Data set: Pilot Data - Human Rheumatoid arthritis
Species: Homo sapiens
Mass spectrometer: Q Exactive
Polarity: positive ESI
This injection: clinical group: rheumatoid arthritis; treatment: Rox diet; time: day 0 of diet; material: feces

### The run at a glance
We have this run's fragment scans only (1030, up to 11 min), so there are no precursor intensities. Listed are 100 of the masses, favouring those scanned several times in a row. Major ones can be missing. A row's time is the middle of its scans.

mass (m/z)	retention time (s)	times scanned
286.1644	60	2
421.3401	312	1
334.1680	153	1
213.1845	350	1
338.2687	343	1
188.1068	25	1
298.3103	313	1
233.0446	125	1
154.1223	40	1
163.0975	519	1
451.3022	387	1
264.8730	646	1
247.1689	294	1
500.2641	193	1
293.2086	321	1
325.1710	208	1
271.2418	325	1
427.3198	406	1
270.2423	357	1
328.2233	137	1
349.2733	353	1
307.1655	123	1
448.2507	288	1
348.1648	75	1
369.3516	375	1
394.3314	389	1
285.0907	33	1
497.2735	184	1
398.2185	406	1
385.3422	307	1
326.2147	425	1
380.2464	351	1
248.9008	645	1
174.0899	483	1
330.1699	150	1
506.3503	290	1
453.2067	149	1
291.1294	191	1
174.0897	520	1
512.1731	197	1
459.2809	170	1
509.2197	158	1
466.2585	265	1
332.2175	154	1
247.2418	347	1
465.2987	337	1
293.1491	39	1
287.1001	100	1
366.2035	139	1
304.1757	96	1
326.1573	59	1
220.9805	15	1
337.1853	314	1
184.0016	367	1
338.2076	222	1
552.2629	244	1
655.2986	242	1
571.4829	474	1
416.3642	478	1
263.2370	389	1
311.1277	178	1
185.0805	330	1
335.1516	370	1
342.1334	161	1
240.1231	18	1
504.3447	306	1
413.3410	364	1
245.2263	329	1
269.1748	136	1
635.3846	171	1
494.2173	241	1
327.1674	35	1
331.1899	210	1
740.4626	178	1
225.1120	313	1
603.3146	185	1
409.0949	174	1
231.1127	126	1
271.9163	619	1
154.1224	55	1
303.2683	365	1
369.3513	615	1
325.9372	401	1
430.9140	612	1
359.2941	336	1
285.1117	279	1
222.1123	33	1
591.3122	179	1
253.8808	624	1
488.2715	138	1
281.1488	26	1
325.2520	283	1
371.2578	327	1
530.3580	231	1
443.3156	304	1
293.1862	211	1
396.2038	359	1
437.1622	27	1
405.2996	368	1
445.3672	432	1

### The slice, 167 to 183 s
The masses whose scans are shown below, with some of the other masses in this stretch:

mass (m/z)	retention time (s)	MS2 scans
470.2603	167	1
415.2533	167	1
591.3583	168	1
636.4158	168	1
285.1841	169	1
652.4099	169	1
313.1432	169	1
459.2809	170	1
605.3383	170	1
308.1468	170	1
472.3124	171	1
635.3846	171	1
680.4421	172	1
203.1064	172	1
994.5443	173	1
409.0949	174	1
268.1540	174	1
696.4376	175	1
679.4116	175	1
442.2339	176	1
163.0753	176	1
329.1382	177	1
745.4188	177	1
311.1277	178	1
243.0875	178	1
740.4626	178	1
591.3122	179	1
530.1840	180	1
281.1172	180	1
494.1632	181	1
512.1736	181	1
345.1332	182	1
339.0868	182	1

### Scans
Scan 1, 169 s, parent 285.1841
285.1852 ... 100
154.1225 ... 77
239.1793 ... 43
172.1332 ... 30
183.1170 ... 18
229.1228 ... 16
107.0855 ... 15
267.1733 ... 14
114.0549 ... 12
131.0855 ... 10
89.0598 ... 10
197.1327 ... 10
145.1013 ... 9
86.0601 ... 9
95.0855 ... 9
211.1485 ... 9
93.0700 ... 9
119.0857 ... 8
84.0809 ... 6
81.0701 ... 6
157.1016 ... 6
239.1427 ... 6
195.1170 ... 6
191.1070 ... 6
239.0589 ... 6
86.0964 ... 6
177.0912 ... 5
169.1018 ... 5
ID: Best ion formula, uncertain: C19H25O2+.
Peak assignments: 81.0701 C6H9+; 93.0700 C7H9+; 95.0855 C7H11+; 107.0855 C8H11+; 119.0857 C9H11+; 131.0855 C10H11+; 145.1013 C11H13+; 157.1016 C12H13+; 169.1018 C13H13+; 177.0912 C11H13O2+; 183.1170 C14H15+; 191.1070 C12H15O2+ (C7H10 lost); 195.1170 C15H15+ (C4H10O2 lost); 197.1327 C15H17+ (C4H8O2 lost); 211.1485 C16H19+ (C3H6O2 lost); 229.1228 C15H17O2+ (C4H8 lost); 239.1427 C17H19O+ (C2H6O lost); 239.1793 C18H23+ (CH2O2 lost); 267.1733 C19H23O+ (H2O lost); 285.1852 precursor

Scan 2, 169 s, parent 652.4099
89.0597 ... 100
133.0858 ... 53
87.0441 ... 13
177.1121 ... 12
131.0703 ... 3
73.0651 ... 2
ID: Level 3: C28H58O15 | [M+NH4]+ | HO-PEG14-OH or isomer | OCCOCCOCCOCCOCCOCCOCCOCCOCCOCCOCCOCCOCCOCCO.
Peak assignments: 73.0651 C4H9O+; 87.0441 C4H7O2+; 89.0597 C4H9O2+; 131.0703 C6H11O3+; 133.0858 C6H13O3+; 177.1121 C8H17O4+

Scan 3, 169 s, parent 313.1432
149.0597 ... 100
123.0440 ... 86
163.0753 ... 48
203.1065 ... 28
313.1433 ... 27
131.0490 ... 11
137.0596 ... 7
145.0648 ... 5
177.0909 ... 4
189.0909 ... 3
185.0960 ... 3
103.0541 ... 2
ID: Ion formula C19H21O4+; adduct and structure open.
Peak assignments: 123.0440 C7H7O2+; 131.0490 C9H7O+; 137.0596 C8H9O2+; 145.0648 C10H9O+; 149.0597 C9H9O2+; 163.0753 C10H11O2+; 177.0909 C11H13O2+; 203.1065 C13H15O2+; 313.1433 precursor

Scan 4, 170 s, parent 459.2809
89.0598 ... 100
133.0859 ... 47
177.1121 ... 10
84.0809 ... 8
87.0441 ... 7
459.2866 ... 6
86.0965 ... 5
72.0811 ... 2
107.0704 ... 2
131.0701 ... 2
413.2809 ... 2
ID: C20H42O11, seen as [M+H]+; assigned to decaethylene glycol, OCCOCCOCCOCCOCCOCCOCCOCCOCCOCCO. Likely class: Organooxygen compounds.
Peak assignments: 87.0441 C4H7O2+; 89.0598 C4H9O2+; 133.0859 C6H13O3+; 177.1121 C8H17O4+
Possible structures for C20H42O11 [M+H]+ (probability): decaethylene glycol, OCCOCCOCCOCCOCCOCCOCCOCCOCCOCCO 91%; not listed 9%

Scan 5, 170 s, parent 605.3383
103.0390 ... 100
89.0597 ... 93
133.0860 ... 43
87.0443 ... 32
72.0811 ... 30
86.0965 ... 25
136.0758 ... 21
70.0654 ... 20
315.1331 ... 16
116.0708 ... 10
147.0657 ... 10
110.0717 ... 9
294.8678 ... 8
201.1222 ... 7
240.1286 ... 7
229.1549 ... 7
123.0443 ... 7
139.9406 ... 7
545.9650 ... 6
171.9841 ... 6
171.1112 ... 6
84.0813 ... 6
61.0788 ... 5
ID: Low-mass fragments fit 136.0758 C8H10NO+, 133.0860 C6H13O3+, 123.0443 C7H7O2+, 116.0708 C5H10NO2+, 110.0717 C5H8N3+, 103.0390 C4H7O3+, 89.0597 C4H9O2+, 87.0443 C4H7O2+, 86.0965 C5H12N+, 84.0813 C5H10N+, 72.0811 C4H10N+, 70.0654 C4H8N+. Possible markers: 136.0758 (tyrosine immonium), 133.0860 (polyethylene glycol unit), 89.0597 (polyethylene glycol unit). Formula candidates: C27H49N4O11+, score 0.19. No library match.

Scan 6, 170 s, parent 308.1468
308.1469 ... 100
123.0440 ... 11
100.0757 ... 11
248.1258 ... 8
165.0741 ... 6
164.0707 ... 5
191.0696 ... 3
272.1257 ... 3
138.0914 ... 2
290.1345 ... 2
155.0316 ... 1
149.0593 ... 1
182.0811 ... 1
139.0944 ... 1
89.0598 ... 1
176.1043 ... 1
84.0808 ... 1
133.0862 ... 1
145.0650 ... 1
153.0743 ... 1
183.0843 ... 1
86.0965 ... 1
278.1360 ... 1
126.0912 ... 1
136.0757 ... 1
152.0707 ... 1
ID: Best ion formula, uncertain: C14H23NNaO5+. Another ion of the same compound would help confirm this.
Peak assignments: 84.0808 C5H10N+; 86.0965 C5H12N+; 89.0598 C4H9O2+; 100.0757 C5H10NO+; 123.0440 C7H7O2+; 126.0912 C7H12NO+; 133.0862 C6H13O3+; 136.0757 C8H10NO+; 138.0914 C8H12NO+; 145.0650 C10H9O+; 149.0593 C9H9O2+; 152.0707 C8H10NO2+; 155.0316 C5H8NaO4+; 164.0707 C9H10NO2+; 176.1043 C9H15NNaO+; 182.0811 C9H12NO3+; 191.0696 C11H11O3+; 248.1258 C12H19NNaO3+ (C2H4O2 lost); 278.1360 C13H21NNaO4+ (CH2O lost); 308.1469 precursor

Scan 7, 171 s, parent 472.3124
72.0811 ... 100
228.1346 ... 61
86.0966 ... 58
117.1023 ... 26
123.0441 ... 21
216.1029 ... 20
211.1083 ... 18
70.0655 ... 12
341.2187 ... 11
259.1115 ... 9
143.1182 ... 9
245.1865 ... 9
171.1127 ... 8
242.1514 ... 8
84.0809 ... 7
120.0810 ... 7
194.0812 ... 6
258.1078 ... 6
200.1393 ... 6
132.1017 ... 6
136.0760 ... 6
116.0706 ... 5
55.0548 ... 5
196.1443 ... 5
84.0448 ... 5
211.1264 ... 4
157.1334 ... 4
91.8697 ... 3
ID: Likely formula C22H41N5O6 ([M+H]+, ion C22H42N5O6+).
Peak assignments: 55.0548 C4H7+; 70.0655 C4H8N+; 72.0811 C4H10N+; 84.0448 C4H6NO+; 84.0809 C5H10N+; 86.0966 C5H12N+; 116.0706 C5H10NO2+; 117.1023 C5H13N2O+; 120.0810 C8H10N+; 123.0441 C7H7O2+; 132.1017 C6H14NO2+; 136.0760 C8H10NO+; 143.1182 C7H15N2O+; 171.1127 C8H15N2O2+; 194.0812 C10H12NO3+; 196.1443 C10H18N3O+; 200.1393 C9H18N3O2+; 211.1083 C10H15N2O3+; 216.1029 C13H14NO2+; 228.1346 C10H18N3O3+; 245.1865 C12H25N2O3+; 258.1078 C10H16N3O5+; 259.1115 C19H15O+; 341.2187 C16H29N4O4+

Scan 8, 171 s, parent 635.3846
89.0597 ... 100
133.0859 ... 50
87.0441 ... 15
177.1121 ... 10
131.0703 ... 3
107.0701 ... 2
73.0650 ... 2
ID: Elutes with scan 2, and the two masses fit one molecule, C28H58O15, as [M+NH4]+ there and [M+H]+ here. Likely HO-PEG14-OH, OCCOCCOCCOCCOCCOCCOCCOCCOCCOCCOCCOCCOCCOCCO (C28H58O15, [M+H]+). Likely class: Organooxygen compounds.
Peak assignments: 87.0441 C4H7O2+; 89.0597 C4H9O2+; 133.0859 C6H13O3+; 177.1121 C8H17O4+
Possible structures for C28H58O15 [M+H]+ (probability): HO-PEG14-OH, OCCOCCOCCOCCOCCOCCOCCOCCOCCOCCOCCOCCOCCOCCO 83%; not listed 17%

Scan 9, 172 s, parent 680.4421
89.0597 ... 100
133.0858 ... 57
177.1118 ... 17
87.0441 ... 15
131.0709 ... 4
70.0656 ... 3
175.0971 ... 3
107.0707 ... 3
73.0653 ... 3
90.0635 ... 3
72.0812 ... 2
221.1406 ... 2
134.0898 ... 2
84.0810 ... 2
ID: Likely formula C30H62O15 ([M+NH4]+, ion C30H66NO15+). Likely class: Organooxygen compounds.
Peak assignments: 87.0441 C4H7O2+; 89.0597 C4H9O2+; 133.0858 C6H13O3+; 177.1118 C8H17O4+
Possible structures for C30H62O15 [M+NH4]+ (probability): CCOCCOCCOCCOCCOCCOCCOCCOCCOCCOCCOCCOCCOCCOCCO 43%; OCCOCCOCCOCCOCCOCCOCCCCOCCOCCOCCOCCOCCOCCOCCO 17%; not listed 40%

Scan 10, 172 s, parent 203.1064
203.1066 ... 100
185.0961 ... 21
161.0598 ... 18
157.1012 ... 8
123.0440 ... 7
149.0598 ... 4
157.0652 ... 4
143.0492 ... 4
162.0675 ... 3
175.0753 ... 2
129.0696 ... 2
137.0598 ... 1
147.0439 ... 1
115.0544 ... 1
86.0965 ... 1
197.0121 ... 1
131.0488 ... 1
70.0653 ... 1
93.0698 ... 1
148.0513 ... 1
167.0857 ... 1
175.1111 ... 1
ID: Ion formula C13H15O2+; adduct and structure open.
Peak assignments: 115.0544 C9H7+ (C4H8O2 lost); 123.0440 C7H7O2+ (C6H8 lost); 129.0696 C10H9+ (C3H6O2 lost); 131.0488 C9H7O+ (C4H8O lost); 137.0598 C8H9O2+ (C5H6 lost); 143.0492 C10H7O+ (C3H8O lost); 147.0439 C9H7O2+ (C4H8 lost); 149.0598 C9H9O2+ (C4H6 lost); 157.0652 C11H9O+ (C2H6O lost); 157.1012 C12H13+ (CH2O2 lost); 161.0598 C10H9O2+ (C3H6 lost); 162.0675 C10H10O2+•; 175.0753 C11H11O2+ (C2H4 lost); 185.0961 C13H13O+ (H2O lost); 203.1066 precursor

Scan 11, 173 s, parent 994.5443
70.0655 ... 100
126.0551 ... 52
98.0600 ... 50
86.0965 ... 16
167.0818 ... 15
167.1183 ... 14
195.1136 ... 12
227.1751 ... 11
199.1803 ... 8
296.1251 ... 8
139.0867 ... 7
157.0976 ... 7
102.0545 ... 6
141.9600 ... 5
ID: Low-mass fragments fit 167.1183 C9H15N2O+, 167.0818 C8H11N2O2+, 157.0976 C7H13N2O2+, 139.0867 C7H11N2O+, 126.0551 C6H8NO2+, 102.0545 C4H8NO2+, 98.0600 C5H8NO+, 86.0965 C5H12N+, 70.0655 C4H8N+. Possible markers: 86.0965 (leucine or isoleucine immonium), 70.0655 (proline immonium). No formula scored well. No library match.

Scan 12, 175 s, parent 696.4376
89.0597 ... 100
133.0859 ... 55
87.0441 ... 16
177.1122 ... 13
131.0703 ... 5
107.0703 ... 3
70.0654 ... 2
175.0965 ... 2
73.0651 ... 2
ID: Likely HO-PEG15-OH, OCCOCCOCCOCCOCCOCCOCCOCCOCCOCCOCCOCCOCCOCCOCCO (C30H62O16, [M+NH4]+). Likely class: Organooxygen compounds.
Peak assignments: 87.0441 C4H7O2+; 89.0597 C4H9O2+; 131.0703 C6H11O3+; 133.0859 C6H13O3+; 177.1122 C8H17O4+
Possible structures for C30H62O16 [M+NH4]+ (probability): HO-PEG15-OH, OCCOCCOCCOCCOCCOCCOCCOCCOCCOCCOCCOCCOCCOCCOCCO 89%; not listed 11%

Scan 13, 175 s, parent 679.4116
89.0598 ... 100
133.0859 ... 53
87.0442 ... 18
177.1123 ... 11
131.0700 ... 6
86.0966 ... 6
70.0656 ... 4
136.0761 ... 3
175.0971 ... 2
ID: Comes out with scan 12, and together they fit one molecule, C30H62O16, as [M+NH4]+ there and [M+H]+ here. Likely HO-PEG15-OH, OCCOCCOCCOCCOCCOCCOCCOCCOCCOCCOCCOCCOCCOCCOCCO (C30H62O16, [M+H]+). Likely class: Organooxygen compounds.
Peak assignments: 87.0442 C4H7O2+; 89.0598 C4H9O2+; 131.0700 C6H11O3+; 133.0859 C6H13O3+; 177.1123 C8H17O4+
Possible structures for C30H62O16 [M+H]+ (probability): HO-PEG15-OH, OCCOCCOCCOCCOCCOCCOCCOCCOCCOCCOCCOCCOCCOCCOCCO 86%; not listed 14%

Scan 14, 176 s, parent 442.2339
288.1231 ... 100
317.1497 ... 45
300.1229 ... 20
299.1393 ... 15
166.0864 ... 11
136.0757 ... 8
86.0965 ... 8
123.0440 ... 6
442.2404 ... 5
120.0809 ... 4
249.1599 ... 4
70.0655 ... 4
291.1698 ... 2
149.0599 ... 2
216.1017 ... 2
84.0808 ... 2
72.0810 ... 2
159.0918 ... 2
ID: Best ion formula, uncertain: C24H32N3O5+. This scan alone may not settle the call.
Peak assignments: 86.0965 C5H12N+; 120.0809 C8H10N+; 123.0440 C7H7O2+; 136.0757 C8H10NO+; 166.0864 C9H12NO2+; 288.1231 C16H18NO4+; 299.1393 C17H19N2O3+; 300.1229 C17H18NO4+; 317.1497 C17H21N2O4+

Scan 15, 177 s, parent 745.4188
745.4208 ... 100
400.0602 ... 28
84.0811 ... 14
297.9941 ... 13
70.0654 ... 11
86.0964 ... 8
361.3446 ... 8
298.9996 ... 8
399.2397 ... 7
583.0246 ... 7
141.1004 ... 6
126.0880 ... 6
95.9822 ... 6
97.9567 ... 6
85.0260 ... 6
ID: Low-mass fragments fit 86.0964 C5H12N+, 84.0811 C5H10N+, 70.0654 C4H8N+. Possible markers: 86.0964 (leucine or isoleucine immonium), 84.0811 (lysine or pipecolate immonium), 70.0654 (proline immonium). No formula scored well. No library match.

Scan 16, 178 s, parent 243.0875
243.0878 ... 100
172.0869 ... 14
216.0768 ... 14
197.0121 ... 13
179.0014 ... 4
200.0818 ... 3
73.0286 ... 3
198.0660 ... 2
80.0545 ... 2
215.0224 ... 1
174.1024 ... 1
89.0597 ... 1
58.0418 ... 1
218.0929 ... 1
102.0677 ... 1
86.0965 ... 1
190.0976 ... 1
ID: Likely lumichrome, Cc1cc2nc3[nH]c(=O)[nH]c(=O)c3nc2cc1C (C12H10N4O2, [M+H]+). Likely class: Pteridines and derivatives.
Peak assignments: 73.0286 C3H5O2+; 172.0869 C10H10N3+ (C2HNO2 lost); 198.0660 C11H8N3O+ (CH3NO lost); 200.0818 C11H10N3O+ (HNCO lost); 216.0768 C11H10N3O2+ (HCN lost); 243.0878 precursor
Possible structures for C12H10N4O2 [M+H]+ (probability): lumichrome, Cc1cc2nc3[nH]c(=O)[nH]c(=O)c3nc2cc1C 90%; not listed 10%

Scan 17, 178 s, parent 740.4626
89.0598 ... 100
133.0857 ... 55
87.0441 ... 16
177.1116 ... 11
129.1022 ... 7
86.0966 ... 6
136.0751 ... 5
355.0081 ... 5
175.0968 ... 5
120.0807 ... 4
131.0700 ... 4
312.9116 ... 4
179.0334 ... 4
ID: Likely HO-PEG16-OH, OCCOCCOCCOCCOCCOCCOCCOCCOCCOCCOCCOCCOCCOCCOCCOCCO (C32H66O17, [M+NH4]+). Likely class: Organooxygen compounds.
Peak assignments: 87.0441 C4H7O2+; 89.0598 C4H9O2+; 131.0700 C6H11O3+; 133.0857 C6H13O3+; 175.0968 C8H15O4+; 177.1116 C8H17O4+
Possible structures for C32H66O17 [M+NH4]+ (probability): HO-PEG16-OH, OCCOCCOCCOCCOCCOCCOCCOCCOCCOCCOCCOCCOCCOCCOCCOCCO 82%; not listed 18%

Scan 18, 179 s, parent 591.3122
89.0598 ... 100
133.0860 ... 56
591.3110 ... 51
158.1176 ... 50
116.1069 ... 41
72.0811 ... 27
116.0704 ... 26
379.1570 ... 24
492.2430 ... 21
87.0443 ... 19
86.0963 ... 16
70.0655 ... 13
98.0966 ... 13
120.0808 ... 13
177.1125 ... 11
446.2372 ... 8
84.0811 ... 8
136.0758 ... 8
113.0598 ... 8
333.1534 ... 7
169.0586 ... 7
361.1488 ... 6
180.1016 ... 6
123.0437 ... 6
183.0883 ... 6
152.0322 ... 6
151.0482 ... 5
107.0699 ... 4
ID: Likely formula C26H44N6O8 ([M+Na]+, ion C26H44N6NaO8+). Another ion of the same compound would help confirm this.
Peak assignments: 70.0655 C4H8N+; 72.0811 C4H10N+; 84.0811 C5H10N+; 86.0963 C5H12N+; 87.0443 C4H7O2+; 89.0598 C4H9O2+; 98.0966 C6H12N+; 107.0699 C4H11O3+; 113.0598 C6H9O2+; 116.0704 C5H10NO2+; 116.1069 C6H14NO+; 120.0808 C8H10N+; 123.0437 C7H7O2+; 133.0860 C6H13O3+; 136.0758 C8H10NO+; 151.0482 C5H8N2NaO2+; 152.0322 C5H7NNaO3+; 158.1176 C8H16NO2+; 169.0586 C5H10N2NaO3+; 180.1016 C10H14NO2+; 361.1488 C15H22N4NaO5+; 379.1570 C12H23N6O8+; 446.2372 C20H33N5NaO5+; 492.2430 C21H35N5NaO7+ (C5H9NO lost); 591.3110 precursor

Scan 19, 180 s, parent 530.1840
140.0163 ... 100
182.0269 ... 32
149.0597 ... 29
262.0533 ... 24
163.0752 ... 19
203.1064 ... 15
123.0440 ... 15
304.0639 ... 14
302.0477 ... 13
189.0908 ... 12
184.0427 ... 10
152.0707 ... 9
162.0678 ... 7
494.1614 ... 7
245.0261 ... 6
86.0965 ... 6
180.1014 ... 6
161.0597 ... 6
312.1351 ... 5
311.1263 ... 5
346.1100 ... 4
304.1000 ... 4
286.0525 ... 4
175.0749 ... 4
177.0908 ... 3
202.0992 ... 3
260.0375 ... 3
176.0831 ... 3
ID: Formula candidates: C27H32NO8S+, score 0.84. Under C27H32NO8S+: fragments: 494.1614 C27H28NO6S+, 346.1100 C18H20NO4S+, 304.1000 C16H18NO3S+, 304.0639 C15H14NO4S+, 302.0477 C15H12NO4S+, 286.0525 C15H12NO3S+, 262.0533 C13H12NO3S+, 245.0261 C13H9O3S+, 203.1064 C13H15O2+, 189.0908 C12H13O2+, 184.0427 C8H10NO2S+, 182.0269 C8H8NO2S+, 180.1014 C10H14NO2+, 163.0752 C10H11O2+, 161.0597 C10H9O2+, 152.0707 C8H10NO2+, 149.0597 C9H9O2+, 140.0163 C6H6NOS+, 123.0440 C7H7O2+, 86.0965 C5H12N+. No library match.

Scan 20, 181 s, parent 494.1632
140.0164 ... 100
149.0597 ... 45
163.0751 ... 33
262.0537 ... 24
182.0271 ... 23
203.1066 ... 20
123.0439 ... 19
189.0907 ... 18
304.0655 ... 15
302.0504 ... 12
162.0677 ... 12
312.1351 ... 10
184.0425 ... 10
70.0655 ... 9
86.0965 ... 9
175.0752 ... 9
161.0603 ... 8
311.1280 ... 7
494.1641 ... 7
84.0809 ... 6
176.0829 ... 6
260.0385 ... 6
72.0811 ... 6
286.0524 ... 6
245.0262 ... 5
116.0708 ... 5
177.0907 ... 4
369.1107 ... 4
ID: Low-mass fragments fit 123.0439 C7H7O2+, 86.0965 C5H12N+, 84.0809 C5H10N+, 72.0811 C4H10N+, 70.0655 C4H8N+. No formula scored well. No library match.

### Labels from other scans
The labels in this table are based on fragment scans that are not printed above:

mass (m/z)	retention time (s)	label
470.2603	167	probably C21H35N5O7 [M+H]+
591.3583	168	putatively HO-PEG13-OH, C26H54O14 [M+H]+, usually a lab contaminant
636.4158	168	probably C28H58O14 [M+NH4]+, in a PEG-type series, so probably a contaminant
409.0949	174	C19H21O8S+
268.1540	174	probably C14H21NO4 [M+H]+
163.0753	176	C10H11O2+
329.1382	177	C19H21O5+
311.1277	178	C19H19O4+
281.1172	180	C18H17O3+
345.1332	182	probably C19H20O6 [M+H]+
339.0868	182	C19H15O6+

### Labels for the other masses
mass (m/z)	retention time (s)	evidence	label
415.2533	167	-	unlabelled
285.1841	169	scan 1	tentatively C19H25O2+
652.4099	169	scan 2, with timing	probably [M+NH4]+ of the molecule that gives 635.3846 (likely HO-PEG14-OH), usually a lab contaminant
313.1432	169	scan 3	C19H21O4+
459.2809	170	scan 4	decaethylene glycol, C20H42O11 [M+H]+, usually a lab contaminant
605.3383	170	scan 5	unlabelled
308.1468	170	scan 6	tentatively C14H23NNaO5+
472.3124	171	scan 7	probably C22H41N5O6 [M+H]+
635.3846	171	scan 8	likely HO-PEG14-OH, C28H58O15 [M+H]+, usually a lab contaminant
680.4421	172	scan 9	probably C30H62O15 [M+NH4]+, in a PEG-type series, so probably a contaminant
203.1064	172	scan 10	C13H15O2+
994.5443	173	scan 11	unlabelled
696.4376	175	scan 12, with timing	probably [M+NH4]+ of the molecule that gives 679.4116 (likely HO-PEG15-OH), usually a lab contaminant
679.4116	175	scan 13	likely HO-PEG15-OH, C30H62O16 [M+H]+, usually a lab contaminant
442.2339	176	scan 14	tentatively C24H32N3O5+
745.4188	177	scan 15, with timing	probably [M+Na]+ of the molecule that gives 740.4626 (likely HO-PEG16-OH), usually a lab contaminant
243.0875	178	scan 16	likely lumichrome, C12H10N4O2 [M+H]+
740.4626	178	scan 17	likely HO-PEG16-OH, C32H66O17 [M+NH4]+, usually a lab contaminant
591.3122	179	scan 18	probably C26H44N6O8 [M+Na]+
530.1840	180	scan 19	unlabelled
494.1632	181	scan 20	unlabelled
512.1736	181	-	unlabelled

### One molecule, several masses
- At 171 s, 2 masses probably come from one molecule, likely HO-PEG14-OH (C28H58O15), usually a lab contaminant: 635.3846 [M+H]+ and 652.4099 [M+NH4]+.
- At 175 s, 2 masses probably come from one molecule, likely HO-PEG15-OH (C30H62O16), usually a lab contaminant: 679.4116 [M+H]+ and 696.4376 [M+NH4]+.
- At 178 s, 2 masses probably come from one molecule, likely HO-PEG16-OH (C32H66O17), usually a lab contaminant: 740.4626 [M+NH4]+ and 745.4188 [M+Na]+.